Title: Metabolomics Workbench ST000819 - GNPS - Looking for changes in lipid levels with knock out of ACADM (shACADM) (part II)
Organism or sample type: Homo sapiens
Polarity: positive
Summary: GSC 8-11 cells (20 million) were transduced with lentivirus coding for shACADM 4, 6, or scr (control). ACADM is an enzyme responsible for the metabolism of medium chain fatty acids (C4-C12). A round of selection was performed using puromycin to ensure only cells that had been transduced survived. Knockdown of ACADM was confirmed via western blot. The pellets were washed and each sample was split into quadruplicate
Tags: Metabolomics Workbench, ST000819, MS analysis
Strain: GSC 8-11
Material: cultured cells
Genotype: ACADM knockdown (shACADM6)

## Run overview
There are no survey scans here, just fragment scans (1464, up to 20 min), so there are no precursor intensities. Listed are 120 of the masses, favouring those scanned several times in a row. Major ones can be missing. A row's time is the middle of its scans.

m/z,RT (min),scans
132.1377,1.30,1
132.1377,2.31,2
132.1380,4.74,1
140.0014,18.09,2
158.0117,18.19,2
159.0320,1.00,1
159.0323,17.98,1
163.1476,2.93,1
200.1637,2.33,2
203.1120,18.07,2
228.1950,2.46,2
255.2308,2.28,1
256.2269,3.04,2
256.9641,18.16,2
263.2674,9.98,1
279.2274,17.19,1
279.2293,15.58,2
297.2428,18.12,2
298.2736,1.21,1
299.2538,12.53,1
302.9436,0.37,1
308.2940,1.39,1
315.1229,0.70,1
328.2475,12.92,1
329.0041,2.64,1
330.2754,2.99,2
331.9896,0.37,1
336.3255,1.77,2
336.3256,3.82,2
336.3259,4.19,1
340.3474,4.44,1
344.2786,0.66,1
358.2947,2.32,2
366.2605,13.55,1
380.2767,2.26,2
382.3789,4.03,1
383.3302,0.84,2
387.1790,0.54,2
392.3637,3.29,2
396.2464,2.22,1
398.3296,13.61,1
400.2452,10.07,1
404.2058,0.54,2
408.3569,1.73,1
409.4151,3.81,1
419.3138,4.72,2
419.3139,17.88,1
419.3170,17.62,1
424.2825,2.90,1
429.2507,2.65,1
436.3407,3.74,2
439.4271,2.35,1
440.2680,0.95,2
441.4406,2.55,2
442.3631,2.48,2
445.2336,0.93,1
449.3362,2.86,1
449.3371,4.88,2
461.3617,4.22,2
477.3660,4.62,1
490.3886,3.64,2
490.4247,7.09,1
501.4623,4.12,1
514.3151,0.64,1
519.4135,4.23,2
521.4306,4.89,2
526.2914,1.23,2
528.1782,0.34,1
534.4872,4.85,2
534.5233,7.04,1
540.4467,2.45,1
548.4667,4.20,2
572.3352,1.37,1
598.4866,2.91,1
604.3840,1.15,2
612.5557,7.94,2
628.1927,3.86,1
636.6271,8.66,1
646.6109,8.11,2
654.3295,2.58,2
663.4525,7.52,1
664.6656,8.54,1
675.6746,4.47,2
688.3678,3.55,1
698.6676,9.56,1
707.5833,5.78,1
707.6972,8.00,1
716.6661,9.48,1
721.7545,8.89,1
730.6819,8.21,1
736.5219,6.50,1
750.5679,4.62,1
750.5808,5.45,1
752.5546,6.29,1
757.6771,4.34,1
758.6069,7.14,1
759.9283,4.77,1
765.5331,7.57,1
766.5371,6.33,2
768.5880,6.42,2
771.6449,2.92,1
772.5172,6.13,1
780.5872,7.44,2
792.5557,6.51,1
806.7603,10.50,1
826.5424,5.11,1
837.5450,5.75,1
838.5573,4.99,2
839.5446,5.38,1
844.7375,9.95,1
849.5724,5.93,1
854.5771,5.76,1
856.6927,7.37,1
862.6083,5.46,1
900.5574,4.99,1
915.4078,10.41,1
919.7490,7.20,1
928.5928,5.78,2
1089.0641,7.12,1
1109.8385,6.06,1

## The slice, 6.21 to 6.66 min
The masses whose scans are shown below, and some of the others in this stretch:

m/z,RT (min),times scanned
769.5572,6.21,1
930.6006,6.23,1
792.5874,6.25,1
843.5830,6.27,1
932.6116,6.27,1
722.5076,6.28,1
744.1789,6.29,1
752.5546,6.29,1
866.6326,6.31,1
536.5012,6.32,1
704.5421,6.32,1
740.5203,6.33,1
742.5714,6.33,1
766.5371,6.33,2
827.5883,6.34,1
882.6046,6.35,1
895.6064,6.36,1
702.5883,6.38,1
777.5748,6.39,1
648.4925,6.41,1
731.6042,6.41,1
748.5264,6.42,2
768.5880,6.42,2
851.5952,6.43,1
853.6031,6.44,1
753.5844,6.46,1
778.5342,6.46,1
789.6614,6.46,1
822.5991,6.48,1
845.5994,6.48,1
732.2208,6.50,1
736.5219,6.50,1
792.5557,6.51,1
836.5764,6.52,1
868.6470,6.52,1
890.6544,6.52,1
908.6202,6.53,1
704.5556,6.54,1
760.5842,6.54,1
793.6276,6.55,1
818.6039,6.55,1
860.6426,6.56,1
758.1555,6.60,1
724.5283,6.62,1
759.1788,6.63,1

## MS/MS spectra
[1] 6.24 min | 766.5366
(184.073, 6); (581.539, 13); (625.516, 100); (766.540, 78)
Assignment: The ion is C43H77NO8P+.

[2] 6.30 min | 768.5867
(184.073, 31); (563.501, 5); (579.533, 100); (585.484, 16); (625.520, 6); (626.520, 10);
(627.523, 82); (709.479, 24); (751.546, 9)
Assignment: Tentatively the lipid PC O-36:4 (C44H82NO7P, [M+H]+). This scan alone may not settle the call.
Peak assignments:
585.484 C38H65O4+
579.533 C37H71O4+
563.501 C36H67O4+
184.073 C5H15NO4P+

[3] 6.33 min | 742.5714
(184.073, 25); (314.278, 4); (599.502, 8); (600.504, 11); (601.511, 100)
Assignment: C42H81NO7P+; most likely C42H80NO7P as [M+H]+. No structure assigned. This scan alone may not settle the call.
Peak assignments:
599.502 C39H67O4+
184.073 C5H15NO4P+

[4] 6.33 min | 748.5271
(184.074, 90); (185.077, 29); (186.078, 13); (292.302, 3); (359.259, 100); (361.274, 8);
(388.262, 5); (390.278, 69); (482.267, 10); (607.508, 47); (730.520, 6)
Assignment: The ion is C43H75NO7P+.
Peak assignments:
730.520 C43H73NO6P+
607.508 C41H67O3+
482.267 C25H41NO6P+
361.274 C23H37O3+
359.259 C23H35O3+
184.074 C5H15NO4P+

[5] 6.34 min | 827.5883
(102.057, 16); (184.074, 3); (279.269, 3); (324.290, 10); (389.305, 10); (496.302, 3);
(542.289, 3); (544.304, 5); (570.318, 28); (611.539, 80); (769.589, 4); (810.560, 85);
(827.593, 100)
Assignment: Tentative composition C45H84N2O9P+.
Peak assignments:
827.593 C45H84N2O9P+ precursor
810.560 C45H81NO9P+
570.318 C29H49NO8P+
544.304 C27H47NO8P+
496.302 C23H47NO8P+
324.290 C20H38NO2+
184.074 C5H15NO4P+

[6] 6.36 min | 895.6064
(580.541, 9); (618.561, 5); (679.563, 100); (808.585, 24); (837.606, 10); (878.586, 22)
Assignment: Tentative composition C48H88NaO13+. This ion alone may not settle the call.

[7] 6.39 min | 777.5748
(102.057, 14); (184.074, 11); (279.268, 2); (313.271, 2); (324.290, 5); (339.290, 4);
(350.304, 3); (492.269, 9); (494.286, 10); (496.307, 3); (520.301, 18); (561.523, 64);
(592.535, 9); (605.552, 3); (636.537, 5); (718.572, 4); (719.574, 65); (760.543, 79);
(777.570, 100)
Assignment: Tentative composition C41H82N2O9P+.
Peak assignments:
777.570 C41H82N2O9P+ precursor
760.543 C41H79NO9P+
718.572 C40H81NO7P+
520.301 C25H47NO8P+
494.286 C23H45NO8P+
492.269 C23H43NO8P+
324.290 C20H38NO2+
184.074 C5H15NO4P+

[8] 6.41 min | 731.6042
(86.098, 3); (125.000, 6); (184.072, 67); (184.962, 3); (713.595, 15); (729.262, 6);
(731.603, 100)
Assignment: Level 3: SM 36:1;O2 | C41H83N2O6P | [M+H]+.
Peak assignments:
731.603 C41H84N2O6P+ precursor
713.595 C41H82N2O5P+
184.072 C5H15NO4P+
125.000 C2H6O4P+

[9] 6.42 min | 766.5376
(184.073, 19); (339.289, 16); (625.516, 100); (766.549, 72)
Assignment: The ion is C43H77NO8P+.

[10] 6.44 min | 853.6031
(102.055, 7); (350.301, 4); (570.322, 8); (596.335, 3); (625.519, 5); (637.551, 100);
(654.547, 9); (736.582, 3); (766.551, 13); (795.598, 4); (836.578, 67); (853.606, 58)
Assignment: Tentative composition C47H86N2O9P+. This ion alone may not settle the call.
Peak assignments:
853.606 C47H86N2O9P+ precursor
836.578 C47H83NO9P+
102.055 C4H8NO2+

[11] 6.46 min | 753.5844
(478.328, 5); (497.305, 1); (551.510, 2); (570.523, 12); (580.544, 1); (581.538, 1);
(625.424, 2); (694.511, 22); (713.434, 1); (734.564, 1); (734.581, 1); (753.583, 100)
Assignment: Comes out with scan 8, and together they fit one molecule, C41H83N2O6P, as [M+H]+ there and [M+Na]+ here. The ion is then C41H83N2NaO6P+.
Peak assignments:
753.583 C41H83N2NaO6P+ precursor
694.511 C38H74NNaO6P+

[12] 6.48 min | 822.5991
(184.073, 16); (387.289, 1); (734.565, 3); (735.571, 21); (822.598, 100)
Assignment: The ion is C47H85NO8P+.

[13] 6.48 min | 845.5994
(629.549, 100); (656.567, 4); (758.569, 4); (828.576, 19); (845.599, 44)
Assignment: Probably PS 39:3, C45H82NO10P, as [M+NH4]+.
Peak assignments:
845.599 C45H86N2O10P+ precursor
828.576 C45H83NO10P+
758.569 C42H81NO8P+

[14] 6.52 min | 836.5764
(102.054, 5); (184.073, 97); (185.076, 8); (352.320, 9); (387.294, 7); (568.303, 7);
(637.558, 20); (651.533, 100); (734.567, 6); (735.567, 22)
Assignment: Tentative composition C47H83NO9P+.
Peak assignments:
735.567 C44H80O6P+
568.303 C29H47NO8P+
352.320 C22H42NO2+
184.073 C5H15NO4P+
102.054 C4H8NO2+

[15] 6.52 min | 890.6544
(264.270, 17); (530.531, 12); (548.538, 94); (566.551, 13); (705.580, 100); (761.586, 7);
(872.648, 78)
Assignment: Tentative composition C48H92NO13+.
Peak assignments:
872.648 C48H90NO12+
761.586 C46H81O8+
566.551 C36H72NO3+
548.538 C36H70NO2+
530.531 C36H68NO+
264.270 C18H34N+

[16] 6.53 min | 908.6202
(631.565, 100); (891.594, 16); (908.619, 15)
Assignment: C47H91NO13P+; most likely C47H87O13P as [M+NH4]+. No structure assigned.
Peak assignments:
908.619 C47H91NO13P+ precursor
891.594 C47H88O13P+
631.565 C41H75O4+

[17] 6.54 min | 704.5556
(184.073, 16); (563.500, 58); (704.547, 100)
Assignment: Formula candidates: C39H79NO7P+ 0.50.

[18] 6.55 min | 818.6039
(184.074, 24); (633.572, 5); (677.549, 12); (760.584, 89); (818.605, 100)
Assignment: Tentative composition C48H85NO7P+.

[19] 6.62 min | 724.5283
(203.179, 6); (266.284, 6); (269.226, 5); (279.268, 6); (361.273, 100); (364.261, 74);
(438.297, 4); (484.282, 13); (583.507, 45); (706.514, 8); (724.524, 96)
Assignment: Tentatively the lipid PE O-36:5 (C41H74NO7P, [M+H]+).
Peak assignments:
724.524 C41H75NO7P+ precursor
706.514 C41H73NO6P+
583.507 C39H67O3+
484.282 C25H43NO6P+
361.273 C23H37O3+
279.268 C19H35O+
269.226 C20H29+
266.284 C18H36N+
203.179 C15H23+

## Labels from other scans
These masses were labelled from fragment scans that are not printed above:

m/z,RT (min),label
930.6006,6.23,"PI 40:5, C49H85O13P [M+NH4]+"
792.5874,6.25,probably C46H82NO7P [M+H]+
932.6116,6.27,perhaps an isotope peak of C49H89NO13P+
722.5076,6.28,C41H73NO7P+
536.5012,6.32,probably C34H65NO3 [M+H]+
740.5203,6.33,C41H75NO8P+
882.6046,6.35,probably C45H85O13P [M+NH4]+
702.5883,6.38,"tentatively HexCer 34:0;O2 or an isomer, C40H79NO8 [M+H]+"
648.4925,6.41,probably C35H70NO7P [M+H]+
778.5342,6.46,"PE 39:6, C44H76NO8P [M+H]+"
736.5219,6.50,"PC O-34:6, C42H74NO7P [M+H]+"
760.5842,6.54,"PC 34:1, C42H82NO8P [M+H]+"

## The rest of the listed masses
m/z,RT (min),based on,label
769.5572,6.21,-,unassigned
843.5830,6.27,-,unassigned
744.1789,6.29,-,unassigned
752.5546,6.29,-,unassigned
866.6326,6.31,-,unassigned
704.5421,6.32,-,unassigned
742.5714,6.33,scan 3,probably C42H80NO7P [M+H]+
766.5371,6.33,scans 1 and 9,probably C43H77NO8P+
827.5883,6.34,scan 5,tentatively C45H84N2O9P+
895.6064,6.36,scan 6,tentatively C48H88NaO13+
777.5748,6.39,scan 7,tentatively C41H82N2O9P+
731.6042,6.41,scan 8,"SM 36:1;O2, C41H83N2O6P [M+H]+"
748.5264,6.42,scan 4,C43H75NO7P+
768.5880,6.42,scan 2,"tentatively PC O-36:4, C44H82NO7P [M+H]+"
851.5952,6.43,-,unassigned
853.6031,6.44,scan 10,tentatively C47H86N2O9P+
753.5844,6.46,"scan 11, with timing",probably [M+Na]+ of the molecule that gives 731.6042 (SM 36:1;O2)
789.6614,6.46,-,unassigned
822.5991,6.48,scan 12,probably C47H85NO8P+
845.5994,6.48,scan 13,"likely PS 39:3, C45H82NO10P [M+NH4]+"
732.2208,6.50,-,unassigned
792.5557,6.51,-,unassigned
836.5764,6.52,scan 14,tentatively C47H83NO9P+
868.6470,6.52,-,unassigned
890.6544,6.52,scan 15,tentatively C48H92NO13+
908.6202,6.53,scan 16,probably C47H87O13P [M+NH4]+
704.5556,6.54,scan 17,unassigned
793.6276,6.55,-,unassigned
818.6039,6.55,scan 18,tentatively C48H85NO7P+
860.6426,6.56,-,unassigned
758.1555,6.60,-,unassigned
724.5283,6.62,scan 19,"tentatively PE O-36:5, C41H74NO7P [M+H]+"
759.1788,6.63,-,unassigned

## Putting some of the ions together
- At 6.41 min, 2 masses probably come from one molecule, SM 36:1;O2 (C41H83N2O6P): 731.6042 [M+H]+ and 753.5844 [M+Na]+.